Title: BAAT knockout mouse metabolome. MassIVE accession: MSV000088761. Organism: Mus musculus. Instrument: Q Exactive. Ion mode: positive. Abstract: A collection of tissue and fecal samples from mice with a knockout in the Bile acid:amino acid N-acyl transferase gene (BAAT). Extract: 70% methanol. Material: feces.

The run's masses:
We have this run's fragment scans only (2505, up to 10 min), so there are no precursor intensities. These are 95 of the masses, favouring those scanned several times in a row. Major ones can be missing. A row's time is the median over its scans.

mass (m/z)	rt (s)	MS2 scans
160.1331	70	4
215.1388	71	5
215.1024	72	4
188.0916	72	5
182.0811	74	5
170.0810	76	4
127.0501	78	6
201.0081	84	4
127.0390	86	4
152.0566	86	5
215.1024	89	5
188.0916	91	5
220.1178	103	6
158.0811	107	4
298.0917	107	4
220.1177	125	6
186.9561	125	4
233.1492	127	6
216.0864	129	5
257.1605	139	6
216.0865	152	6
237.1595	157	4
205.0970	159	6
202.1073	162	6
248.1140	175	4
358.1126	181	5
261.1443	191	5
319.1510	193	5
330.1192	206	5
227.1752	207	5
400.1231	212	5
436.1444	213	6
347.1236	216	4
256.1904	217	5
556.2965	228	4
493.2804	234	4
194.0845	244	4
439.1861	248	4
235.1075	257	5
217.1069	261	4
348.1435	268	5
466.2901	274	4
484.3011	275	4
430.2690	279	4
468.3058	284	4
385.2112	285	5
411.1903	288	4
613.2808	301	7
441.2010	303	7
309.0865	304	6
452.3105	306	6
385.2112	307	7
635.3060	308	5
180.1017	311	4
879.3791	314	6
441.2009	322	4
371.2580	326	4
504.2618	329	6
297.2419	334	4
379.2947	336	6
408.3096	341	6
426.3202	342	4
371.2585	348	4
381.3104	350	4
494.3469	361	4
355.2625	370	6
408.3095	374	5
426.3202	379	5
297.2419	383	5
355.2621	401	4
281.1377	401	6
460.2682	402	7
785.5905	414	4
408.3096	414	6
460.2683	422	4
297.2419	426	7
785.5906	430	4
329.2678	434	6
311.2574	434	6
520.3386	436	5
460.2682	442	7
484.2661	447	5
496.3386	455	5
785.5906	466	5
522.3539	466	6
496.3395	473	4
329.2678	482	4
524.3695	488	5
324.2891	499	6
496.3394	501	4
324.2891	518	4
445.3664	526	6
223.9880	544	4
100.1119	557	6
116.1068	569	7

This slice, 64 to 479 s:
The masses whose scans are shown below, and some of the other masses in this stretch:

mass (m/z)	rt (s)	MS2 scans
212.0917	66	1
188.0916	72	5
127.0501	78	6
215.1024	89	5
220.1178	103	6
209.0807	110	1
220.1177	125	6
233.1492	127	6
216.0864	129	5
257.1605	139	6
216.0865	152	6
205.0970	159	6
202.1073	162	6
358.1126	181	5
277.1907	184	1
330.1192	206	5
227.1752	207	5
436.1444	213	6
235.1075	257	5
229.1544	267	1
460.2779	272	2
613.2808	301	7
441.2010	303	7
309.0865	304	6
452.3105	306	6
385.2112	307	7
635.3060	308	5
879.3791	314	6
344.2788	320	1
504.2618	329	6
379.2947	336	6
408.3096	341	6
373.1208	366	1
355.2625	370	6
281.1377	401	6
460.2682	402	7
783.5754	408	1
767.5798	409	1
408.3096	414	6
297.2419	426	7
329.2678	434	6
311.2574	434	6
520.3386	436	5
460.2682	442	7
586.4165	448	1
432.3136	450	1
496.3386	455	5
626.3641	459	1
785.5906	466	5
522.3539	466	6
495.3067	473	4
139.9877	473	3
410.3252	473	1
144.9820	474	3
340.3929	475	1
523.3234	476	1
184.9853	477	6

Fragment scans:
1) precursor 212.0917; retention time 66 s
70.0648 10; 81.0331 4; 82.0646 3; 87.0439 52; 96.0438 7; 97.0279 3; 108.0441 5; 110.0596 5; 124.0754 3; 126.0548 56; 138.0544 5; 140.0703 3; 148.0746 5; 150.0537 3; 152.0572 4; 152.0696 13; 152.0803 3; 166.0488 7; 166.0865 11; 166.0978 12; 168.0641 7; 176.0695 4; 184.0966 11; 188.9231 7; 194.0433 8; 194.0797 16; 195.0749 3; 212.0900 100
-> Likely formula C10H13NO4 ([M+H]+, ion C10H14NO4+).
Peak formulas, by exact mass:
70.0648 C4H8N+
81.0331 C5H5O+
82.0646 C5H8N+
87.0439 C4H7O2+
96.0438 C5H6NO+
97.0279 C5H5O2+
108.0441 C6H6NO+
110.0596 C6H8NO+
124.0754 C7H10NO+ loss of C3H4O3
126.0548 C6H8NO2+ loss of C4H6O2
138.0544 C7H8NO2+ loss of C3H6O2
140.0703 C7H10NO2+ loss of C3H4O2
148.0746 C9H10NO+ loss of CH2O2 + H2O
150.0537 C8H8NO2+ loss of C2H6O2
152.0696 C8H10NO2+ loss of C2H4O2
166.0488 C8H8NO3+ loss of C2H6O
166.0865 C9H12NO2+ loss of CH2O2
176.0695 C10H10NO2+ loss of 2 H2O
184.0966 C9H14NO3+ loss of CO
212.0900 C10H14NO4+ (precursor)

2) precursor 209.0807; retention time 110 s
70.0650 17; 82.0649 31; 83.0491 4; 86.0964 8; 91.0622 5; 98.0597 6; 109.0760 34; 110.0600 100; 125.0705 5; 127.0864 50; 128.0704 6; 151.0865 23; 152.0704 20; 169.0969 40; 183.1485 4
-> Low-mass fragments fit 152.0704 C8H10NO2+, 151.0865 C8H11N2O+, 128.0704 C6H10NO2+, 127.0864 C6H11N2O+, 98.0597 C5H8NO+, 70.0650 C4H8N+.

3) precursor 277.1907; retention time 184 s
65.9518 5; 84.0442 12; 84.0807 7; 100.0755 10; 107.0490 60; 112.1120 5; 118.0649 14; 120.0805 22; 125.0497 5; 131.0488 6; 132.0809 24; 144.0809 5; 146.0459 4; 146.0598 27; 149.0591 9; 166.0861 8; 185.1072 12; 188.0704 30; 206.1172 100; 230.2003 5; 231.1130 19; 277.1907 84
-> Likely formula C16H24N2O2 ([M+H]+, ion C16H25N2O2+). This scan alone may not settle the call.
Peak formulas, by exact mass:
84.0442 C4H6NO+
84.0807 C5H10N+
100.0755 C5H10NO+
107.0490 C7H7O+
112.1120 C7H14N+
118.0649 C8H8N+
120.0805 C8H10N+
131.0488 C9H7O+
132.0809 C9H10N+
144.0809 C10H10N+
146.0598 C9H8NO+
149.0591 C9H9O2+
166.0861 C9H12NO2+
206.1172 C12H16NO2+ loss of C4H9N
277.1907 C16H25N2O2+ (precursor)
Possible structures for C16H24N2O2 [M+H]+ (probability):
O=C(CCc1ccc(O)cc1)NCCCN1CCCC1 (in silico): 0.17
not listed: 0.83

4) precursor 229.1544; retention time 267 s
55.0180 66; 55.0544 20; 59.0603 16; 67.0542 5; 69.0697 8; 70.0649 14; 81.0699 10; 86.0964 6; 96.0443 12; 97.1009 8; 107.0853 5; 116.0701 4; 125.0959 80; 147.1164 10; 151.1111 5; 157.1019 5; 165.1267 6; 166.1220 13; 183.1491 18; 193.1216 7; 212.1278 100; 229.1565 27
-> Likely formula C11H20N2O3 ([M+H]+, ion C11H21N2O3+).
Peak formulas, by exact mass:
55.0180 C3H3O+
55.0544 C4H7+
59.0603 C2H7N2+
67.0542 C5H7+
69.0697 C5H9+
70.0649 C4H8N+
81.0699 C6H9+
86.0964 C5H12N+
96.0443 C5H6NO+
97.1009 C7H13+
107.0853 C8H11+
116.0701 C5H10NO2+
125.0959 C8H13O+
151.1111 C10H15O+ loss of CH6N2O2
166.1220 C10H16NO+ loss of CH5NO2
183.1491 C10H19N2O+ loss of CH2O2
212.1278 C11H18NO3+ loss of NH3
229.1565 C11H21N2O3+ (precursor)

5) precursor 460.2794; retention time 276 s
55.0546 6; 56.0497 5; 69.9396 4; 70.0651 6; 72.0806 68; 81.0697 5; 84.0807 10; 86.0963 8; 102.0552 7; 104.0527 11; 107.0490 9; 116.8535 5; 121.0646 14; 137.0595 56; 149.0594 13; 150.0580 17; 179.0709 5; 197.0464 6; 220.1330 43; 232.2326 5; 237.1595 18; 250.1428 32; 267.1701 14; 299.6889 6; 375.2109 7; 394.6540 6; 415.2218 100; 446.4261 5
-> Ion formula probably C25H38N3O5+. Another ion of the same compound would help confirm this.
Peak formulas, by exact mass:
55.0546 C4H7+
56.0497 C3H6N+
70.0651 C4H8N+
72.0806 C4H10N+
81.0697 C6H9+
84.0807 C5H10N+
86.0963 C5H12N+
102.0552 C4H8NO2+
107.0490 C7H7O+
121.0646 C8H9O+
137.0595 C8H9O2+
149.0594 C9H9O2+
179.0709 C10H11O3+
220.1330 C13H18NO2+
237.1595 C13H21N2O2+
250.1428 C14H20NO3+
267.1701 C14H23N2O3+
415.2218 C23H31N2O5+ loss of C2H7N

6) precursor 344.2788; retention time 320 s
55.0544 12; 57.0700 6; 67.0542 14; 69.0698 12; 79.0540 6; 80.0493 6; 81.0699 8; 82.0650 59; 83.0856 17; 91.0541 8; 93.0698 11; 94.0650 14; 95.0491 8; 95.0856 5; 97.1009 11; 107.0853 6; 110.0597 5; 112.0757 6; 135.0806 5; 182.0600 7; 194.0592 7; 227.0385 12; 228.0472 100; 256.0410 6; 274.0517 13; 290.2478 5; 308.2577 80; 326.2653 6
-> Ion formula C19H38NO4+; adduct and structure open.
Peak formulas, by exact mass:
55.0544 C4H7+
57.0700 C4H9+
67.0542 C5H7+
69.0698 C5H9+
79.0540 C6H7+
80.0493 C5H6N+
81.0699 C6H9+
82.0650 C5H8N+
83.0856 C6H11+
91.0541 C7H7+
93.0698 C7H9+
94.0650 C6H8N+
95.0491 C6H7O+
95.0856 C7H11+
97.1009 C7H13+
107.0853 C8H11+
110.0597 C6H8NO+
112.0757 C6H10NO+
135.0806 C9H11O+
290.2478 C19H32NO+ loss of 3 H2O
308.2577 C19H34NO2+ loss of 2 H2O

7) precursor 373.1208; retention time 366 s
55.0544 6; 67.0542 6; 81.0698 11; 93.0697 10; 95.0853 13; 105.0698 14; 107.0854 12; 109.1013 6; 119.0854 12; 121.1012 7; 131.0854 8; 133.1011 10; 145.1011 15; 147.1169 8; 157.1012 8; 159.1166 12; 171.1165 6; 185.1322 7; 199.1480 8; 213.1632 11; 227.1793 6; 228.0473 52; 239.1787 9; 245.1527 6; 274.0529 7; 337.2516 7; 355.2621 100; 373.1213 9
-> Ion formula probably C19H21N2O4S+. This scan alone may not settle the call.
Peak formulas, by exact mass:
55.0544 C4H7+
67.0542 C5H7+
81.0698 C6H9+
93.0697 C7H9+
95.0853 C7H11+
105.0698 C8H9+
107.0854 C8H11+
109.1013 C8H13+
119.0854 C9H11+
121.1012 C9H13+
131.0854 C10H11+
133.1011 C10H13+
145.1011 C11H13+
147.1169 C11H15+
157.1012 C12H13+
159.1166 C12H15+
171.1165 C13H15+
185.1322 C14H17+
199.1480 C15H19+
213.1632 C16H21+
228.0473 C13H10NOS+
245.1527 C16H21O2+
274.0529 C14H12NO3S+ loss of C5H9NO
373.1213 C19H21N2O4S+ (precursor)
Possible structures for C19H20N2O4S [M+H]+ (probability):
CC(C(=O)NC(C(=O)O)C(C)C)c1ccc2oc(-c3cccs3)nc2c1 (in silico): 0.12
not listed: 0.88

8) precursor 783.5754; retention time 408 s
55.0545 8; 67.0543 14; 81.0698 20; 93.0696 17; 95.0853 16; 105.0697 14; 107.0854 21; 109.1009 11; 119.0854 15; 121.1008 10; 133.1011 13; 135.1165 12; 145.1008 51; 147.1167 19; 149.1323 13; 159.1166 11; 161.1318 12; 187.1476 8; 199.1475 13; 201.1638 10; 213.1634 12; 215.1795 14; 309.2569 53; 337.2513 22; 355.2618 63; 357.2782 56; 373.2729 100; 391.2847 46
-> Low-mass fragments fit 161.1318 C12H17+, 159.1166 C12H15+, 149.1323 C11H17+, 147.1167 C11H15+, 145.1008 C11H13+, 135.1165 C10H15+, 133.1011 C10H13+, 121.1008 C9H13+, 119.0854 C9H11+, 109.1009 C8H13+, 107.0854 C8H11+, 105.0697 C8H9+, 95.0853 C7H11+, 93.0696 C7H9+, 81.0698 C6H9+, 67.0543 C5H7+, 55.0545 C4H7+.

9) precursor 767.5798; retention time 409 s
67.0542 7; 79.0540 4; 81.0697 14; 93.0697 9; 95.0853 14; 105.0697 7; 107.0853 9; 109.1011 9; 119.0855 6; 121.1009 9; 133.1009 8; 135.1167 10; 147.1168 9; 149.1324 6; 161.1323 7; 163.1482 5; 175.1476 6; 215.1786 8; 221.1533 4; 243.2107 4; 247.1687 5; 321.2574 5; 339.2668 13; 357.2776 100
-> Tentatively CC(CCC(=O)OC1CCC2(C)C(CCC3C2CC(O)C2(C)C(C(C)CCC(=O)O)CCC32)C1)C1CCC2C3CCC4CC(O)CCC4(C)C3CC(O)C12C or a related isomer (C48H78O7, [M+H]+). Class: Steroids and steroid derivatives.
Peak formulas, by exact mass:
67.0542 C5H7+
79.0540 C6H7+
81.0697 C6H9+
93.0697 C7H9+
95.0853 C7H11+
105.0697 C8H9+
107.0853 C8H11+
109.1011 C8H13+
119.0855 C9H11+
121.1009 C9H13+
133.1009 C10H13+
135.1167 C10H15+
147.1168 C11H15+
149.1324 C11H17+
161.1323 C12H17+
163.1482 C12H19+
175.1476 C13H19+
215.1786 C16H23+
221.1533 C14H21O2+
243.2107 C18H27+
247.1687 C16H23O2+
321.2574 C24H33+
339.2668 C24H35O+
357.2776 C24H37O2+

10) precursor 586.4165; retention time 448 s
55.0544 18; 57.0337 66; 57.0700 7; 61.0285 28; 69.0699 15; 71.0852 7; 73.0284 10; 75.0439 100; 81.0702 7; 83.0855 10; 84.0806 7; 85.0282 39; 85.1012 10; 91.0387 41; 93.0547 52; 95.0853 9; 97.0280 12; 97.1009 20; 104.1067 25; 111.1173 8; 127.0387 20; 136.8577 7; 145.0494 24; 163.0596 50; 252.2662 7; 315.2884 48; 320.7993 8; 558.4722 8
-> Ion formula probably C28H60NO11+.
Peak formulas, by exact mass:
55.0544 C4H7+
57.0337 C3H5O+
57.0700 C4H9+
61.0285 C2H5O2+
69.0699 C5H9+
71.0852 C5H11+
73.0284 C3H5O2+
75.0439 C3H7O2+
81.0702 C6H9+
83.0855 C6H11+
85.0282 C4H5O2+
85.1012 C6H13+
91.0387 C3H7O3+
93.0547 C3H9O3+
95.0853 C7H11+
97.0280 C5H5O2+
97.1009 C7H13+
111.1173 C8H15+
127.0387 C6H7O3+
145.0494 C6H9O4+
163.0596 C6H11O5+
315.2884 C19H39O3+

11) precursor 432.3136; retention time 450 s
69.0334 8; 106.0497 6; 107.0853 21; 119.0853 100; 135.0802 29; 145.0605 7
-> Likely formula C22H42N2O6 ([M+H]+, ion C22H43N2O6+). Class: Carboxylic acids and derivatives. The selected precursor is its M+1 isotope peak.

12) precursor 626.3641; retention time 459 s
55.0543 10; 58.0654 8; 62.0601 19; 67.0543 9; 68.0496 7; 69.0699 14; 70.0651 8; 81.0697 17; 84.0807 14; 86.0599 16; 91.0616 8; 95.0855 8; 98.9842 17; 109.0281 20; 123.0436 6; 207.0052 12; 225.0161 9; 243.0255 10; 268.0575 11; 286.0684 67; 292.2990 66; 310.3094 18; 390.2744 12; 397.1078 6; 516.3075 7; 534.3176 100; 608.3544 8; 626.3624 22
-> Ion formula probably C29H57NO11P+.
Peak formulas, by exact mass:
55.0543 C4H7+
58.0654 C3H8N+
62.0601 C2H8NO+
67.0543 C5H7+
68.0496 C4H6N+
69.0699 C5H9+
70.0651 C4H8N+
81.0697 C6H9+
84.0807 C5H10N+
86.0599 C4H8NO+
95.0855 C7H11+
98.9842 H4O4P+
109.0281 C6H5O2+
123.0436 C7H7O2+
207.0052 C6H8O6P+
225.0161 C6H10O7P+
243.0255 C6H12O8P+
268.0575 C8H15NO7P+
286.0684 C8H17NO8P+
292.2990 C20H38N+
310.3094 C20H40NO+
516.3075 C26H47NO7P+
534.3176 C26H49NO8P+ loss of C3H8O3
608.3544 C29H55NO10P+ loss of H2O
626.3624 C29H57NO11P+ (precursor)

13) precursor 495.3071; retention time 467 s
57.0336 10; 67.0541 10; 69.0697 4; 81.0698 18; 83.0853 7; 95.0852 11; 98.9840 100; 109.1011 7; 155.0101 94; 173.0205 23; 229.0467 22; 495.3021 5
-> Likely formula C24H47O8P ([M+H]+, ion C24H48O8P+). Class: Glycerophospholipids.
Peak formulas, by exact mass:
57.0336 C3H5O+
67.0541 C5H7+
69.0697 C5H9+
81.0698 C6H9+
83.0853 C6H11+
95.0852 C7H11+
98.9840 H4O4P+
109.1011 C8H13+
155.0101 C3H8O5P+
173.0205 C3H10O6P+
229.0467 C6H14O7P+
495.3021 C24H48O8P+ (precursor)

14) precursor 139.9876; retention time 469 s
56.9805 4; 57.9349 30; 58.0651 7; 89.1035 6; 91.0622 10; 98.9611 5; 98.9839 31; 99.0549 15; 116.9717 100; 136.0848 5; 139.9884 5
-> Likely inorganic or metal-containing ion. This scan alone may not settle the call.

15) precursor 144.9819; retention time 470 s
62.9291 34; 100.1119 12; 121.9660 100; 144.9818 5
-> Likely inorganic or metal-containing ion.

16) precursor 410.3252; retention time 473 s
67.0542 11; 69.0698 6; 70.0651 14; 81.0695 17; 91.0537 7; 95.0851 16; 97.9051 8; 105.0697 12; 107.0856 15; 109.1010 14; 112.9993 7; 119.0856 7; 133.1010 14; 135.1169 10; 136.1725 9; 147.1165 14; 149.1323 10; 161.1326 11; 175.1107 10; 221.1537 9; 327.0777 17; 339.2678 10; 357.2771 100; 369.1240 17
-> Likely Hyodeoxycholic acid, CC(CCC(=O)O)C1CCC2C3CC(O)C4CC(O)CCC4(C)C3CCC12C or a close isomer (C24H40O4, [M+NH4]+). Class: Steroids and steroid derivatives.
Peak formulas, by exact mass:
67.0542 C5H7+
69.0698 C5H9+
81.0695 C6H9+
91.0537 C7H7+
95.0851 C7H11+
105.0697 C8H9+
107.0856 C8H11+
109.1010 C8H13+
119.0856 C9H11+
133.1010 C10H13+
135.1169 C10H15+
147.1165 C11H15+
149.1323 C11H17+
161.1326 C12H17+
175.1107 C12H15O+
221.1537 C14H21O2+
339.2678 C24H35O+
357.2771 C24H37O2+ loss of 2 H2O + NH3
Possible structures for C24H40O4 [M+NH4]+ (probability):
Hyodeoxycholic acid, CC(CCC(=O)O)C1CCC2C3CC(O)C4CC(O)CCC4(C)C3CCC12C: 0.07
11beta,12beta-Dihydroxy-5beta-cholan-24-oic Acid, CC(CCC(=O)O)C1CCC2C3CCC4CCCCC4(C)C3C(O)C(O)C12C: 0.07
CC(CCC(=O)O)C1CCC2C3CCC4CC(O)CCC4(C)C3C(O)CC12C: 0.06
1beta,3alpha-Dihydroxy-5beta-cholan-24-oic Acid, CC(CCC(=O)O)C1CCC2C3CCC4CC(O)CC(O)C4(C)C3CCC12C: 0.04
CC1C(O)C2C3CCC(CCCC(=O)O)C3(C)CCC2C2(C)CCC(O)CC12: 0.03
not listed: 0.73

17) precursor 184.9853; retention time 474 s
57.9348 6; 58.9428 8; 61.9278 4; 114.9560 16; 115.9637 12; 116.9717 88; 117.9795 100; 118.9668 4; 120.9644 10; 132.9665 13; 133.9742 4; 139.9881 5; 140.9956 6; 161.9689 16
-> Likely inorganic or metal-containing ion.

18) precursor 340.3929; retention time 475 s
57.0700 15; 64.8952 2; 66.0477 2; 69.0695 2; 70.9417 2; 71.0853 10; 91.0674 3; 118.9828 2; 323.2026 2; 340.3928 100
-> Ion formula probably C23H50N+. Class: Organonitrogen compounds. This scan alone may not settle the call.
Peak formulas, by exact mass:
57.0700 C4H9+
69.0695 C5H9+
71.0853 C5H11+
340.3928 C23H50N+ (precursor)

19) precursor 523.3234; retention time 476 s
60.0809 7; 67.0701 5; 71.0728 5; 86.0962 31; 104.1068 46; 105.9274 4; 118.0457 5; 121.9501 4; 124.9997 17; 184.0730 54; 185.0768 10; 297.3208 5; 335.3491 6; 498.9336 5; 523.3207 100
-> Low-mass fragments fit 104.1068 C5H14NO+, 86.0962 C5H12N+, 60.0809 C3H10N+.

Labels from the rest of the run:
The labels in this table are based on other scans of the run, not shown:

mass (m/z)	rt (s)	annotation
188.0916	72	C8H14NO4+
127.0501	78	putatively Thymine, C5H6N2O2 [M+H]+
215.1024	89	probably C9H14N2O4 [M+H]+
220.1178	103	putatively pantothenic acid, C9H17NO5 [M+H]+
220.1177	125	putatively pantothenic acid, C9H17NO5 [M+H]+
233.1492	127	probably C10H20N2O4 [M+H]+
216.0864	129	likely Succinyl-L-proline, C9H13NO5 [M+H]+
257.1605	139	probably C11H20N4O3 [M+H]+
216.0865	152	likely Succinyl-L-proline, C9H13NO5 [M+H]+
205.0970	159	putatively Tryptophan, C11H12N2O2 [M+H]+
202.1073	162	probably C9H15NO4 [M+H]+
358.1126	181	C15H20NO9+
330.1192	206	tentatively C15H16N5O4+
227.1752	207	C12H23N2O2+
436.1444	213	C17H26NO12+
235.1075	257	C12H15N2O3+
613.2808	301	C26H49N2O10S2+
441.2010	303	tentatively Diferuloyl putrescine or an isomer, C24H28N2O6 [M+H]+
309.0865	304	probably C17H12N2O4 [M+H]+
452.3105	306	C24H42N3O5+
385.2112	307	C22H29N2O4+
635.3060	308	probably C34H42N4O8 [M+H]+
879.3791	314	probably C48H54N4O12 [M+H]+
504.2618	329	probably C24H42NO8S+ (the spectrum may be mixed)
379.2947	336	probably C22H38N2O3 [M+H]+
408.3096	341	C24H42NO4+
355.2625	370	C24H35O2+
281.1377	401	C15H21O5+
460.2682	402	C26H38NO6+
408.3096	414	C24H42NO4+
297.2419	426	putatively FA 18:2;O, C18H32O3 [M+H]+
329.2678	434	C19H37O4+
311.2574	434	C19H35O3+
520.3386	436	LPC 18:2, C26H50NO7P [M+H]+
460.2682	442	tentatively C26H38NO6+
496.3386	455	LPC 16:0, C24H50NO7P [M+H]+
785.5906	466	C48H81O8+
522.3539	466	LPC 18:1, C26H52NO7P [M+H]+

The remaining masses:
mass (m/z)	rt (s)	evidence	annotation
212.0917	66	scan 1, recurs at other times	probably C10H13NO4 [M+H]+ (perhaps background, or a peak's tail)
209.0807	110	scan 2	unlabelled
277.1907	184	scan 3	probably C16H24N2O2 [M+H]+
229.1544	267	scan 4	probably C11H20N2O3 [M+H]+
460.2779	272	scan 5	tentatively C25H38N3O5+
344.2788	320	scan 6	C19H38NO4+
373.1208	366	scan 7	tentatively C19H21N2O4S+
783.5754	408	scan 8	unlabelled
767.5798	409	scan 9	tentatively CC(CCC(=O)OC1CCC2(C)C(CCC3C2CC(O)C2(C)C(C(C)CCC(=O)O)CCC32)C1)C1CCC2C3CCC4CC(O)CCC4(C)C3CC(O)C12C or an isomer, C48H78O7 [M+H]+
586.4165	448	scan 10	tentatively C28H60NO11+
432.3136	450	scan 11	perhaps an isotope peak of C22H43N2O6+
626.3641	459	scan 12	tentatively C29H57NO11P+
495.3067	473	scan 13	probably C24H47O8P [M+H]+
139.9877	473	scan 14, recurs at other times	probably an inorganic or metal-containing ion (perhaps background, or a peak's tail)
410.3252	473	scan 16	likely Hyodeoxycholic acid or an isomer, C24H40O4 [M+NH4]+
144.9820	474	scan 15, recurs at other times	probably an inorganic or metal-containing ion (perhaps background, or a peak's tail)
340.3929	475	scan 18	tentatively C23H50N+
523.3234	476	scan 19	unlabelled
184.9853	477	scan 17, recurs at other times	probably an inorganic or metal-containing ion (perhaps background, or a peak's tail)